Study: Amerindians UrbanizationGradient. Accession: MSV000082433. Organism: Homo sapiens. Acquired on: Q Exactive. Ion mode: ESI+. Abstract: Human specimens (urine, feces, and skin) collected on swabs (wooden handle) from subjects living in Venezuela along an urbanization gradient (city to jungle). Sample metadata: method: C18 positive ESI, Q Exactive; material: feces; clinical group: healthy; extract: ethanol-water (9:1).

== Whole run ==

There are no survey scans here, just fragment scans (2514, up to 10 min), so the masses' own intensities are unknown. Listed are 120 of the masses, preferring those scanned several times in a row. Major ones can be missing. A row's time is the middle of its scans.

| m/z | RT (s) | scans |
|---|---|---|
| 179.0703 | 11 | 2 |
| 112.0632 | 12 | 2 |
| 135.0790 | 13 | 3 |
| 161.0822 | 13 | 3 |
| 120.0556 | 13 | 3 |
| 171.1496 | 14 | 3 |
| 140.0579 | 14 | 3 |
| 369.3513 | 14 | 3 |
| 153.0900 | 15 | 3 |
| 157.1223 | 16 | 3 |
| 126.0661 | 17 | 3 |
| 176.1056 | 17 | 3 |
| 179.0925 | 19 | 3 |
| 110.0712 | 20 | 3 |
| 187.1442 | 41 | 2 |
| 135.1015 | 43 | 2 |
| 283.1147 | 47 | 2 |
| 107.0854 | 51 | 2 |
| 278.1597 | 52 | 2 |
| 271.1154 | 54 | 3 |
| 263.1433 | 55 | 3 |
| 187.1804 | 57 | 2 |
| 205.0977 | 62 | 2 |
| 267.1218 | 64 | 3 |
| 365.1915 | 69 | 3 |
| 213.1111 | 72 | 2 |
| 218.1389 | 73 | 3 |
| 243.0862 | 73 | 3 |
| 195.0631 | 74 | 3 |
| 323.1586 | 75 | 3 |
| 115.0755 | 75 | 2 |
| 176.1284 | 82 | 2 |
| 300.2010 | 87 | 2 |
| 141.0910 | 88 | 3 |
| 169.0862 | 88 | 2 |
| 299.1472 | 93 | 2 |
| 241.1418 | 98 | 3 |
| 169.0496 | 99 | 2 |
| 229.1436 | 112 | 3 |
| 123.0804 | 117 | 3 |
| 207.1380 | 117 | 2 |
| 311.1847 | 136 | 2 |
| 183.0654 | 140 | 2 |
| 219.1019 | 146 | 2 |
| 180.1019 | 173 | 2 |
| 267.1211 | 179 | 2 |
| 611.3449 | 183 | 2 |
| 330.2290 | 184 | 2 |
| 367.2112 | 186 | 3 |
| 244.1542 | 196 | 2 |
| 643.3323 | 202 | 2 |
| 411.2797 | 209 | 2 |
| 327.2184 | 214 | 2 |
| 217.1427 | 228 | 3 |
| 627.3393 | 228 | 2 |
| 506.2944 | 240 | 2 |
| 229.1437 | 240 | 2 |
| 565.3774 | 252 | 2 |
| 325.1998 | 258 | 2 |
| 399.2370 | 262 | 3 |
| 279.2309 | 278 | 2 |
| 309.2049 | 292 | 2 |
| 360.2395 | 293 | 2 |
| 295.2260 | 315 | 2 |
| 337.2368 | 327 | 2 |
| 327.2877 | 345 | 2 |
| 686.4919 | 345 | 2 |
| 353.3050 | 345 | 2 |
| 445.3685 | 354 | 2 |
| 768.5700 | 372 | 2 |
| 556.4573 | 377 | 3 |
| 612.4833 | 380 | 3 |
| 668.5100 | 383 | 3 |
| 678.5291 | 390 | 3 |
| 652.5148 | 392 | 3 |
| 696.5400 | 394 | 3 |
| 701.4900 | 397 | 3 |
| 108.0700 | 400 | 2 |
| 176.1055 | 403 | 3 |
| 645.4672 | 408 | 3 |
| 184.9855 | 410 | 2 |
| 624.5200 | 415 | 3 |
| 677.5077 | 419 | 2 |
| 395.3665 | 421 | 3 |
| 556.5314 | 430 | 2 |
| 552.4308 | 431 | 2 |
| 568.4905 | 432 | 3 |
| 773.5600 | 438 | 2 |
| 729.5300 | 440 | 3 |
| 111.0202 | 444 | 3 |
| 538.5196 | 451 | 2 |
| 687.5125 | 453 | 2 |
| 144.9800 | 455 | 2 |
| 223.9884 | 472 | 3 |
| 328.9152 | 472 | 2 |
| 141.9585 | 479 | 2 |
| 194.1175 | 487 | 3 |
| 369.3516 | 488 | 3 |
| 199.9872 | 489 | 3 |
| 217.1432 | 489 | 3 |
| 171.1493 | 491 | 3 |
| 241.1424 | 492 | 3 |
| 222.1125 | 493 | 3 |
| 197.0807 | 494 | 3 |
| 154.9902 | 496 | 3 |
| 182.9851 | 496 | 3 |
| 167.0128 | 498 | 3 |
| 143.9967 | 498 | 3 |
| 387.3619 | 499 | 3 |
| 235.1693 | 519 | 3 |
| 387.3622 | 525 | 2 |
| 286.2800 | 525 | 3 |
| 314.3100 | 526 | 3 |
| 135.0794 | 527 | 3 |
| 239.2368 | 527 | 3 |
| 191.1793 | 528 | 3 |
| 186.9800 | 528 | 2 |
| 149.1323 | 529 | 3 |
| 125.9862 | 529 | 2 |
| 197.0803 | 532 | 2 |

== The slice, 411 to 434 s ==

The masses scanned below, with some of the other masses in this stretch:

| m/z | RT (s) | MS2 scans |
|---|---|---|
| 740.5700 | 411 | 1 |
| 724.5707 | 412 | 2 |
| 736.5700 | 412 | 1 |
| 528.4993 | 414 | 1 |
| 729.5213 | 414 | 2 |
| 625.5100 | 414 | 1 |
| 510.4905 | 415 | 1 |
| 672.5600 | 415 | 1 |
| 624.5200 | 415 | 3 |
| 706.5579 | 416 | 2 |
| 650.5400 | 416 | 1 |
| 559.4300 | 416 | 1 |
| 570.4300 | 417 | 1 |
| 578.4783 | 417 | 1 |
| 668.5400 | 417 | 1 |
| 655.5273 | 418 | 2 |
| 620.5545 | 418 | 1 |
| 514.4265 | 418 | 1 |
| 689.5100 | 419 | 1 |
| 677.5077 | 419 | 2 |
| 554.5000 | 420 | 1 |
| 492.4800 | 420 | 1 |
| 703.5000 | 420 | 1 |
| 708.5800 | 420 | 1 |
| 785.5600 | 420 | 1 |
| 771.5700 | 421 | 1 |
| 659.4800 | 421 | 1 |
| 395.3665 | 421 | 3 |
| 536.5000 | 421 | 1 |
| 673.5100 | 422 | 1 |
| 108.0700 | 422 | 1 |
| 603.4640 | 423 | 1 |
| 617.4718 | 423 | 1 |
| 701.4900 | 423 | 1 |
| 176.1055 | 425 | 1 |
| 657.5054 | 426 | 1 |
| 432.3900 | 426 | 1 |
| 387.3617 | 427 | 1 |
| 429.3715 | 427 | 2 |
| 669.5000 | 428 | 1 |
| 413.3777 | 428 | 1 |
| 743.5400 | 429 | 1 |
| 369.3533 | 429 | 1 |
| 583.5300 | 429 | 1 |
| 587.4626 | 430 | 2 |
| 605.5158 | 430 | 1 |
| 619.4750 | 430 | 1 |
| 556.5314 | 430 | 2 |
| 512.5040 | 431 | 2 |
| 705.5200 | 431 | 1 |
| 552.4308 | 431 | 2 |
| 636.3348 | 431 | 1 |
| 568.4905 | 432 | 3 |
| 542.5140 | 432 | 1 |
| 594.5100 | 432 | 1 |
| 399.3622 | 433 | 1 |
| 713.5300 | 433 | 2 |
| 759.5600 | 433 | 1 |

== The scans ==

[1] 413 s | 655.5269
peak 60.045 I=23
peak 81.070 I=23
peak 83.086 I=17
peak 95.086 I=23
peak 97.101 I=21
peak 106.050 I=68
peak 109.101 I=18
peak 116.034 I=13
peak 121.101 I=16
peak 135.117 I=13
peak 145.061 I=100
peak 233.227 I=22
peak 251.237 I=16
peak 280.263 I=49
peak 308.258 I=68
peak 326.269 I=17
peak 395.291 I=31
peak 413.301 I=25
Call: Ion C37H71N2O7+, likely [M+H]+ of C37H70N2O7; structure open.
Annotated peaks: 60.045: C2H6NO+; 81.070: C6H9+; 83.086: C6H11+; 95.086: C7H11+; 97.101: C7H13+; 106.050: C3H8NO3+; 109.101: C8H13+; 116.034: C4H6NO3+; 135.117: C10H15+; 145.061: C5H9N2O3+; 233.227: C17H29+; 251.237: C17H31O+; 280.263: C18H34NO+; 308.258: C19H34NO2+; 326.269: C19H36NO3+; 395.291: C22H39N2O4+; 413.301: C22H41N2O5+

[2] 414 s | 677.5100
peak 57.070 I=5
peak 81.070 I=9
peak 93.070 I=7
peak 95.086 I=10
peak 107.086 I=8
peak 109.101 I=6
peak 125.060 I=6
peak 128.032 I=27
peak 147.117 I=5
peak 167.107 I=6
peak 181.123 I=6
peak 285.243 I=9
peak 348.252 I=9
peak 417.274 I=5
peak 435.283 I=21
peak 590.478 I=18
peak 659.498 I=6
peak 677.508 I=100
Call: Appears at about the same time as scan 1, and the two masses fit one molecule, C37H70N2O7, as [M+H]+ there and [M+Na]+ here. So this ion is probably C37H70N2NaO7+.
Structure candidates for C37H70N2O7 [M+Na]+, most likely first: CC(C)CCCCCCCCCCCC(=O)OC(CCCCCCCCCCCC(C)C)CC(=O)NCC(=O)NC(CO)C(=O)O 21%; NAGlySer 15:0/17:0, CCCCCCCCCCCCCCC(=O)OC(CCCCCCCC)CCCCCCCC(=O)NCC(=O)NC(CO)C(=O)O 5%; none of these 74%
Annotated peaks: 57.070: C4H9+; 81.070: C6H9+; 93.070: C7H9+; 95.086: C7H11+; 107.086: C8H11+; 109.101: C8H13+; 125.060: C7H9O2+; 128.032: C3H7NNaO3+; 147.117: C11H15+; 167.107: C10H15O2+; 181.123: C11H17O2+; 285.243: C17H33O3+; 417.274: C22H38N2NaO4+; 435.283: C22H40N2NaO5+; 659.498: C37H68N2NaO6+ (H2O lost); 677.508: precursor

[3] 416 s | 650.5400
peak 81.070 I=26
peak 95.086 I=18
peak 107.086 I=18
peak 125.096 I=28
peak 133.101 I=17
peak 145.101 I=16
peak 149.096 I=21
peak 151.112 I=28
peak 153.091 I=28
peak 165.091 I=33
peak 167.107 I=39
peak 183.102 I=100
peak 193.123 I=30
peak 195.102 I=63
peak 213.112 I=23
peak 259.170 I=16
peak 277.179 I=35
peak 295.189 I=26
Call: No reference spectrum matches. Tentative formulas, best first: C36H76NO6S+, score 0.09. Low-mass fragments fit 151.112 C10H15O+, 145.101 C11H13+, 107.086 C8H11+, 95.086 C7H11+, 81.070 C6H9+.

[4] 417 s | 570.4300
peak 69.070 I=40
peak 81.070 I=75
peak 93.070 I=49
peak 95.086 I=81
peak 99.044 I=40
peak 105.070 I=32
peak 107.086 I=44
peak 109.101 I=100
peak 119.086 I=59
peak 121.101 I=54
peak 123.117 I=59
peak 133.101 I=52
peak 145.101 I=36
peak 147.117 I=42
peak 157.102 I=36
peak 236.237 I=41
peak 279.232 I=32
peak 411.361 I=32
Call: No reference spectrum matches. Tentative formulas, best first: C39H56NO2+, score 0.71. Under C39H56NO2+: fragment formulas: 411.361 C29H47O+, 279.232 C18H31O2+, 236.237 C16H30N+, 157.102 C12H13+, 147.117 C11H15+, 145.101 C11H13+, 123.117 C9H15+, 119.086 C9H11+, 109.101 C8H13+, 107.086 C8H11+, 105.070 C8H9+, 99.044 C5H7O2+, 95.086 C7H11+, 93.070 C7H9+, 81.070 C6H9+, 69.070 C5H9+.

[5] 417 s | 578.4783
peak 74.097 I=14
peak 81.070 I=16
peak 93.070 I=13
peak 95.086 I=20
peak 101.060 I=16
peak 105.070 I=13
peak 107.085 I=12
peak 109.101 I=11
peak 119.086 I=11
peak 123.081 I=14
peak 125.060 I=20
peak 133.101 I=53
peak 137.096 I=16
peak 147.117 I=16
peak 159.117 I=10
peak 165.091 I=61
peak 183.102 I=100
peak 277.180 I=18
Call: Ion formula probably C33H65NNaO5+. Another ion of the same compound would help confirm this.
Annotated peaks: 74.097: C4H12N+; 81.070: C6H9+; 93.070: C7H9+; 95.086: C7H11+; 101.060: C5H9O2+; 105.070: C8H9+; 107.085: C8H11+; 109.101: C8H13+; 119.086: C9H11+; 125.060: C7H9O2+; 137.096: C9H13O+; 147.117: C11H15+; 159.117: C12H15+; 165.091: C10H13O2+; 183.102: C10H15O3+; 277.180: C17H25O3+

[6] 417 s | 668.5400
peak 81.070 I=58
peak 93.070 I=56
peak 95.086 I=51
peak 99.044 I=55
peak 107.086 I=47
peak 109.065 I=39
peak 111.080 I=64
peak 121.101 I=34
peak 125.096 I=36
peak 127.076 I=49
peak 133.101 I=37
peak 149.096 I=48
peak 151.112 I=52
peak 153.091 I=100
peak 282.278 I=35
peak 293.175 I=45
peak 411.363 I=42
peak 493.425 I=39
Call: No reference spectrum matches. Tentative formulas, best first: C46H70NO2+, score 0.43. Low-mass fragments fit 151.112 C10H15O+, 149.096 C10H13O+, 127.076 C7H11O2+, 111.080 C7H11O+, 109.065 C7H9O+, 107.086 C8H11+, 99.044 C5H7O2+, 95.086 C7H11+, 93.070 C7H9+, 81.070 C6H9+.

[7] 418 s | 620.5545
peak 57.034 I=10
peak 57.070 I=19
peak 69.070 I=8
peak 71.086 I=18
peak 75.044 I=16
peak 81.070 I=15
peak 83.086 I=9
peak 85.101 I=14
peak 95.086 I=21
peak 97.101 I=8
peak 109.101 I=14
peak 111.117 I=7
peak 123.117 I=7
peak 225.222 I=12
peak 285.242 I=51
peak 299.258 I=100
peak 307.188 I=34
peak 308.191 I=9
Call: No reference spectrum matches. No formula scored well. Low-mass fragments fit 123.117 C9H15+, 111.117 C8H15+, 109.101 C8H13+, 97.101 C7H13+, 95.086 C7H11+, 85.101 C6H13+, 83.086 C6H11+, 81.070 C6H9+, 75.044 C3H7O2+, 71.086 C5H11+, 69.070 C5H9+, 57.070 C4H9+, 57.034 C3H5O+.

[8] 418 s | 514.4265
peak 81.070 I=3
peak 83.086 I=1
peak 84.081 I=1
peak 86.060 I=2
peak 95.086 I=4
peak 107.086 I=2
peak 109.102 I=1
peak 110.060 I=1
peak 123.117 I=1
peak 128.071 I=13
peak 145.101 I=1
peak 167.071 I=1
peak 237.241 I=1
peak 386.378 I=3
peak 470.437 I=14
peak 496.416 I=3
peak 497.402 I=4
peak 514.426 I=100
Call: Ion formula probably C33H56NO3+. Class: Steroids and steroid derivatives.
Annotated peaks: 81.070: C6H9+; 83.086: C6H11+; 84.081: C5H10N+; 86.060: C4H8NO+; 95.086: C7H11+; 107.086: C8H11+; 109.102: C8H13+; 110.060: C6H8NO+; 123.117: C9H15+; 128.071: C6H10NO2+; 145.101: C11H13+; 167.071: C9H11O3+; 386.378: C27H48N+ (C6H8O3 lost); 470.437: C32H56NO+ (CO2 lost); 496.416: C33H54NO2+ (H2O lost); 497.402: C33H53O3+ (NH3 lost); 514.426: precursor

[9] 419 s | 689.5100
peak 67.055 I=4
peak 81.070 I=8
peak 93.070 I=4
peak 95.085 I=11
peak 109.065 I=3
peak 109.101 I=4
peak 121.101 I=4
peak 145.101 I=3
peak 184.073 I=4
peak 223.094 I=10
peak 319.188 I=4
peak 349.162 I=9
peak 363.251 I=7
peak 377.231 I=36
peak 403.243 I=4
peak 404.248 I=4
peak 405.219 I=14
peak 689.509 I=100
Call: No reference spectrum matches. No formula scored well. Low-mass fragments fit 145.101 C11H13+, 109.101 C8H13+, 109.065 C7H9O+, 95.085 C7H11+, 93.070 C7H9+, 81.070 C6H9+, 67.055 C5H7+.

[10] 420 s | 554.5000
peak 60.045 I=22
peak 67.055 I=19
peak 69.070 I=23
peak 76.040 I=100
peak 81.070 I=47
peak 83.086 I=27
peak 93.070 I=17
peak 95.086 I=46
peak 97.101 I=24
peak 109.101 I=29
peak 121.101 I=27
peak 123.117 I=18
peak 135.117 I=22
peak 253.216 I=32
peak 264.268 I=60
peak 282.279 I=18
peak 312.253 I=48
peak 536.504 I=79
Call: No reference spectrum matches. No formula scored well. Low-mass fragments fit 135.117 C10H15+, 123.117 C9H15+, 109.101 C8H13+, 97.101 C7H13+, 95.086 C7H11+, 93.070 C7H9+, 83.086 C6H11+, 81.070 C6H9+, 76.040 C2H6NO2+, 69.070 C5H9+, 67.055 C5H7+, 60.045 C2H6NO+.

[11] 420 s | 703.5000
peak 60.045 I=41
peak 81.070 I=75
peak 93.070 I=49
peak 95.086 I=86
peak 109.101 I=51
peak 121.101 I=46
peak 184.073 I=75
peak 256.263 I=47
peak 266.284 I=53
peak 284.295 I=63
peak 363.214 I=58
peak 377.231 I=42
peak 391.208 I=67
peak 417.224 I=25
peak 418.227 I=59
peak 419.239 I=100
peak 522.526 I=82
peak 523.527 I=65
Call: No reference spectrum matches. No formula scored well. Low-mass fragments fit 109.101 C8H13+, 95.086 C7H11+, 93.070 C7H9+, 81.070 C6H9+, 60.045 C2H6NO+.

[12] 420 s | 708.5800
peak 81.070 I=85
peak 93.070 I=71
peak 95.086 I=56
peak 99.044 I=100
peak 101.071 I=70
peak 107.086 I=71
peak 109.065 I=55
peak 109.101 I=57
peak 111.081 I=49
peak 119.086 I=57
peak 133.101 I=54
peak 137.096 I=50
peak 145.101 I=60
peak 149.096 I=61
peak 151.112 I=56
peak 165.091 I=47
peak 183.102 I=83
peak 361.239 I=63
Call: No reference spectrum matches. Tentative formulas, best first: C42H78NO7+, score 0.21. Low-mass fragments fit 151.112 C10H15O+, 149.096 C10H13O+, 145.101 C11H13+, 119.086 C9H11+, 111.081 C7H11O+, 109.101 C8H13+, 109.065 C7H9O+, 107.086 C8H11+, 101.071 C4H9N2O+, 99.044 C5H7O2+, 95.086 C7H11+, 93.070 C7H9+, 81.070 C6H9+.

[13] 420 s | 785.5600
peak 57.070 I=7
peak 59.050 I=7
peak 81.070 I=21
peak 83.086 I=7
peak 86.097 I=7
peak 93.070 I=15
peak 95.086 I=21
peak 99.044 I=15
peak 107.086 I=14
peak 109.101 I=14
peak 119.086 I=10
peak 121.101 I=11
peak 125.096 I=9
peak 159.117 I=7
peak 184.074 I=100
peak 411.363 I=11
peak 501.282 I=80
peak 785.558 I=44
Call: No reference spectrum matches. No formula scored well. Low-mass fragments fit 159.117 C12H15+, 119.086 C9H11+, 109.101 C8H13+, 107.086 C8H11+, 99.044 C5H7O2+, 95.086 C7H11+, 93.070 C7H9+, 86.097 C5H12N+, 83.086 C6H11+, 81.070 C6H9+, 59.050 C3H7O+, 57.070 C4H9+.

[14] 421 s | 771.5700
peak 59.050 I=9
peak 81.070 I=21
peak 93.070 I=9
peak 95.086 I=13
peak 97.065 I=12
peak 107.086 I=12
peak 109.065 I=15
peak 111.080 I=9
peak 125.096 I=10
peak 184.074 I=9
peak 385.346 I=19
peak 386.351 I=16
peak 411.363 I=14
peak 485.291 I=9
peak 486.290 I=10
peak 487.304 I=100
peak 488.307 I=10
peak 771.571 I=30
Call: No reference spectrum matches. No formula scored well. Low-mass fragments fit 109.065 C7H9O+, 107.086 C8H11+, 97.065 C6H9O+, 95.086 C7H11+, 93.070 C7H9+, 81.070 C6H9+, 59.050 C3H7O+.

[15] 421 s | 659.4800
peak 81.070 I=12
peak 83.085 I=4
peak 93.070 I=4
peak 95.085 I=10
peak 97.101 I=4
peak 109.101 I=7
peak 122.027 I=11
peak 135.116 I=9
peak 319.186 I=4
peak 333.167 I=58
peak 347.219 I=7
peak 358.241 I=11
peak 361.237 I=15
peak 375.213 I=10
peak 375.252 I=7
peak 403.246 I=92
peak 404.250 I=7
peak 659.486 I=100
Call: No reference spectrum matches. No formula scored well. Low-mass fragments fit 135.116 C10H15+, 109.101 C8H13+, 95.085 C7H11+, 81.070 C6H9+.

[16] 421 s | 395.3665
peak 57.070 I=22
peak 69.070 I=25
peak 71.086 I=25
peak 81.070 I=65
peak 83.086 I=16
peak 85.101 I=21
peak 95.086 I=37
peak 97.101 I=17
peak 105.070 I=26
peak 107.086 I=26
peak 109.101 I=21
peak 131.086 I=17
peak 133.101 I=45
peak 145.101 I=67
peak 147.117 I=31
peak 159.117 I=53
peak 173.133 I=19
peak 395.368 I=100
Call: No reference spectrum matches. No formula scored well. Low-mass fragments fit 173.133 C13H17+, 159.117 C12H15+, 147.117 C11H15+, 145.101 C11H13+, 131.086 C10H11+, 109.101 C8H13+, 107.086 C8H11+, 105.070 C8H9+, 97.101 C7H13+, 95.086 C7H11+, 85.101 C6H13+, 83.086 C6H11+, 81.070 C6H9+, 71.086 C5H11+, 69.070 C5H9+, 57.070 C4H9+.

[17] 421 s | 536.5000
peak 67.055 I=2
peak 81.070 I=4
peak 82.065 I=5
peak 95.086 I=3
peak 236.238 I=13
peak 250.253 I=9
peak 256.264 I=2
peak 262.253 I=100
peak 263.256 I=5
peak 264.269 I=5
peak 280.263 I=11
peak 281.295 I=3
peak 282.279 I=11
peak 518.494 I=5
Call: Tentatively the lipid Cer 34:2;O2 (C34H65NO3, [M+H]+).
Annotated peaks: 81.070: C6H9+; 82.065: C5H8N+; 236.238: C16H30N+; 250.253: C17H32N+; 262.253: C18H32N+; 264.269: C18H34N+; 280.263: C18H34NO+; 282.279: C18H36NO+; 518.494: C34H64NO2+ (H2O lost)

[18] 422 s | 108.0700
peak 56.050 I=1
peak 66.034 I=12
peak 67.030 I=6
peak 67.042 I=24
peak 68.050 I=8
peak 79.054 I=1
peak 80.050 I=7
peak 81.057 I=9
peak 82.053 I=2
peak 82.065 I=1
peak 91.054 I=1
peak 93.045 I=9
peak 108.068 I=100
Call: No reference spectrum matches. No formula scored well. Low-mass fragments fit 93.045 C5H5N2+, 80.050 C5H6N+, 68.050 C4H6N+, 67.030 C3H3N2+, 66.034 C4H4N+.

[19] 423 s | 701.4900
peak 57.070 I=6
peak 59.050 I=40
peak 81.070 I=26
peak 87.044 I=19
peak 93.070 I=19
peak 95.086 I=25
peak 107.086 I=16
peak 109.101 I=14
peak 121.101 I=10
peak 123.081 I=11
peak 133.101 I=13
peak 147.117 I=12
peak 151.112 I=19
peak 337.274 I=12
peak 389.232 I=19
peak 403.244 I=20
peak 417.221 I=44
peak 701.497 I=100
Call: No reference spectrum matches. No formula scored well. Low-mass fragments fit 151.112 C10H15O+, 147.117 C11H15+, 109.101 C8H13+, 107.086 C8H11+, 95.086 C7H11+, 93.070 C7H9+, 87.044 C4H7O2+, 81.070 C6H9+, 59.050 C3H7O+, 57.070 C4H9+.

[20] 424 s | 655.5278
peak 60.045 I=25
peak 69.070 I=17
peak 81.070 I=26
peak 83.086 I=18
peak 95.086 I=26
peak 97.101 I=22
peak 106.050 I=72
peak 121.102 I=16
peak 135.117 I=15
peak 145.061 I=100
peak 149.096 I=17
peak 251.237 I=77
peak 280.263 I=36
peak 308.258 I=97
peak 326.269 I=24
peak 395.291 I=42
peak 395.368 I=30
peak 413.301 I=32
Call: Ion C37H71N2O7+, likely [M+H]+ of C37H70N2O7; structure open.
Annotated peaks: 60.045: C2H6NO+; 69.070: C5H9+; 81.070: C6H9+; 83.086: C6H11+; 95.086: C7H11+; 97.101: C7H13+; 106.050: C3H8NO3+; 135.117: C10H15+; 145.061: C5H9N2O3+; 149.096: C10H13O+; 251.237: C17H31O+; 280.263: C18H34NO+; 308.258: C19H34NO2+; 326.269: C19H36NO3+; 395.291: C22H39N2O4+; 413.301: C22H41N2O5+

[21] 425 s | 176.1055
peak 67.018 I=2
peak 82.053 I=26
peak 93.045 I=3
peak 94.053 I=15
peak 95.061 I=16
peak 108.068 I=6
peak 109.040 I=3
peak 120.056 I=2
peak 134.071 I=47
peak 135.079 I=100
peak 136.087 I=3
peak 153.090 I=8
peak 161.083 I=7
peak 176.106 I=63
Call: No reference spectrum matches. No formula scored well. Low-mass fragments fit 134.071 C7H8N3+.

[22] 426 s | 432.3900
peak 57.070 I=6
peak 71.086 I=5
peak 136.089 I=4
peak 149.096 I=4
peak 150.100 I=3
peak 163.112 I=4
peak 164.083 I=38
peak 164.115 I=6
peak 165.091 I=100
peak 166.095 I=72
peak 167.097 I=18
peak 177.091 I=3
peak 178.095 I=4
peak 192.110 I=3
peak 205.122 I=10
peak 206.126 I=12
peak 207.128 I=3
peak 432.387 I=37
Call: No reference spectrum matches. No formula scored well. Low-mass fragments fit 71.086 C5H11+, 57.070 C4H9+.

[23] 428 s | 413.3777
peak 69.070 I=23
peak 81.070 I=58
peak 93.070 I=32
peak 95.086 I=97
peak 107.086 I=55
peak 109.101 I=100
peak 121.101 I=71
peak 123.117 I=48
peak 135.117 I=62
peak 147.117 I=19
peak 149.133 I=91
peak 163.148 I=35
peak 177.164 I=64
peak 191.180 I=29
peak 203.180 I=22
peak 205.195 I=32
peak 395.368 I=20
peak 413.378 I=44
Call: Ion C29H49O+, likely [M+H]+ of C29H48O; structure open. Class: Steroids and steroid derivatives.
Annotated peaks: 69.070: C5H9+; 81.070: C6H9+; 93.070: C7H9+; 95.086: C7H11+; 107.086: C8H11+; 109.101: C8H13+; 123.117: C9H15+; 135.117: C10H15+; 147.117: C11H15+; 149.133: C11H17+; 163.148: C12H19+; 177.164: C13H21+; 191.180: C14H23+; 203.180: C15H23+; 205.195: C15H25+; 395.368: C29H47+ (H2O lost); 413.378: precursor

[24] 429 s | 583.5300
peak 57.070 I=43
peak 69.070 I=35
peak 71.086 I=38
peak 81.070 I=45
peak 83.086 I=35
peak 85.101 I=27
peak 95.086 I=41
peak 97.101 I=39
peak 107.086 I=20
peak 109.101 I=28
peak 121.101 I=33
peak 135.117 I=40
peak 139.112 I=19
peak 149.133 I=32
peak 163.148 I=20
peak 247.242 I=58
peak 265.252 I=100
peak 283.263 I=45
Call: Ion C36H71O5+, likely [M+H]+ of C36H70O5; structure open.
Structure candidates for C36H70O5 [M+H]+, most likely first: 12-(12-hydroxyoctadecanoyloxy)octadecanoic acid, CCCCCCC(O)CCCCCCCCCCC(=O)OC(CCCCCC)CCCCCCCCCCC(=O)O 21%; 12-(7-hydroxyoctadecanoyloxy)octadecanoic acid, CCCCCCCCCCCC(O)CCCCCC(=O)OC(CCCCCC)CCCCCCCCCCC(=O)O 5%; 8-hydroxyoctadecanoyl 8-hydroxyoctadecanoate, CCCCCCCCCCC(O)CCCCCCC(=O)OC(=O)CCCCCCC(O)CCCCCCCCCC 4%; 12-hydroxyoctadecanoyl 12-hydroxyoctadecanoate, CCCCCCC(O)CCCCCCCCCCC(=O)OC(=O)CCCCCCCCCCC(O)CCCCCC 3%; 4-hydroxyoctadecanoyl 4-hydroxyoctadecanoate, CCCCCCCCCCCCCCC(O)CCC(=O)OC(=O)CCC(O)CCCCCCCCCCCCCC 3%; none of these 64%
Annotated peaks: 57.070: C4H9+; 69.070: C5H9+; 71.086: C5H11+; 81.070: C6H9+; 83.086: C6H11+; 85.101: C6H13+; 95.086: C7H11+; 97.101: C7H13+; 107.086: C8H11+; 109.101: C8H13+; 135.117: C10H15+; 139.112: C9H15O+; 149.133: C11H17+; 163.148: C12H19+; 247.242: C18H31+; 265.252: C18H33O+; 283.263: C18H35O2+

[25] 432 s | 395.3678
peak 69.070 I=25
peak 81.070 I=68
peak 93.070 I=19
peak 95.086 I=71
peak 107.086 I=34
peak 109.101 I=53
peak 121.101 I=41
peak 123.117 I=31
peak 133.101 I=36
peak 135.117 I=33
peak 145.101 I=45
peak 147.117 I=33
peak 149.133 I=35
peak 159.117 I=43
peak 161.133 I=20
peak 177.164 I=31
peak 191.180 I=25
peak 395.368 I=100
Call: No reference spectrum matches. No formula scored well. Low-mass fragments fit 161.133 C12H17+, 159.117 C12H15+, 149.133 C11H17+, 147.117 C11H15+, 145.101 C11H13+, 135.117 C10H15+, 123.117 C9H15+, 109.101 C8H13+, 107.086 C8H11+, 95.086 C7H11+, 93.070 C7H9+, 81.070 C6H9+, 69.070 C5H9+.

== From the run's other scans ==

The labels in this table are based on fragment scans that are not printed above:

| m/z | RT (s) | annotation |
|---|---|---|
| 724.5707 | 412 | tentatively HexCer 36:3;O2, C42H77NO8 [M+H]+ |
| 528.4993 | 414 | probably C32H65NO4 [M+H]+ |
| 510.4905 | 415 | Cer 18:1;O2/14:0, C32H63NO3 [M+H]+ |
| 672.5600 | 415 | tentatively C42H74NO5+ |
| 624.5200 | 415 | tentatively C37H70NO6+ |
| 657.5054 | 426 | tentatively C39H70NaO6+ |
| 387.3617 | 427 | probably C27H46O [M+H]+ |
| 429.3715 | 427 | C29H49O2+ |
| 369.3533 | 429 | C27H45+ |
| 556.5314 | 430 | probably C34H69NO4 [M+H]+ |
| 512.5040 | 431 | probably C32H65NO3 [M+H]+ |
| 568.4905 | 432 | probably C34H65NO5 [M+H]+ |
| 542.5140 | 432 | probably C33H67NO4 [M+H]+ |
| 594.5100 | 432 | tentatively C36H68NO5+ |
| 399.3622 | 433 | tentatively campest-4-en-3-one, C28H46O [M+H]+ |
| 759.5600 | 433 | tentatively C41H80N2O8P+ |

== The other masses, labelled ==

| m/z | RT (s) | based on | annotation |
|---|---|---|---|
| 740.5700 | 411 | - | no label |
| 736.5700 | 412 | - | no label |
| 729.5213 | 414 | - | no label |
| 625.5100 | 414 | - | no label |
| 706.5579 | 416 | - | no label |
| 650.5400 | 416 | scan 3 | no label |
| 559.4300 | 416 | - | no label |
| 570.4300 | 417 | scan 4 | no label |
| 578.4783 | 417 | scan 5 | tentatively C33H65NNaO5+ |
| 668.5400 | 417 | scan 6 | no label |
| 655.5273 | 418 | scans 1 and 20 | probably C37H70N2O7 [M+H]+ |
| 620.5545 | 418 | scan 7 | no label |
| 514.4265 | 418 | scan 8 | tentatively C33H56NO3+ |
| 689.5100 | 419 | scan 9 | no label |
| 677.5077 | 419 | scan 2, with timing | probably [M+Na]+ of the molecule that gives 655.5273 (C37H70N2O7) |
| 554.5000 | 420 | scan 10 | no label |
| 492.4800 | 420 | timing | probably [M+H-H2O]+ of the molecule that gives 510.4905 (Cer 18:1;O2/14:0) |
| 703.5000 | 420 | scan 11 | no label |
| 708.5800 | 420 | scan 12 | no label |
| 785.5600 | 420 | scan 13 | no label |
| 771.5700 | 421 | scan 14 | no label |
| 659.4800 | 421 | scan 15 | no label |
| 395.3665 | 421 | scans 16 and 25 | no label |
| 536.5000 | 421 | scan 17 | tentatively Cer 34:2;O2, C34H65NO3 [M+H]+ |
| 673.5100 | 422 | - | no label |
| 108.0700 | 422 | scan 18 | no label |
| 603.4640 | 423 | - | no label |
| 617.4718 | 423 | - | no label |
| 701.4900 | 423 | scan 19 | no label |
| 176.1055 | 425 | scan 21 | no label |
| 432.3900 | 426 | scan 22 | no label |
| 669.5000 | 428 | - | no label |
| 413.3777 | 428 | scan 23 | probably C29H48O [M+H]+ |
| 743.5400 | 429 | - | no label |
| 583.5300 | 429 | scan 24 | probably C36H70O5 [M+H]+ |
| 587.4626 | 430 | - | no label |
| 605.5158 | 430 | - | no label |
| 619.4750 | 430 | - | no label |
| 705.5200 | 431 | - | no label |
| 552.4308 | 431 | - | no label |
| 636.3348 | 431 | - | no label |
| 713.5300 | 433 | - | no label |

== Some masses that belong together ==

- At 415 s, 2 masses probably come from one molecule, Cer 18:1;O2/14:0 (C32H63NO3): 510.4905 [M+H]+ and 492.4800 [M+H-H2O]+.
- At 418 s, 2 masses probably come from one molecule, C37H70N2O7: 655.5273 [M+H]+ and 677.5077 [M+Na]+.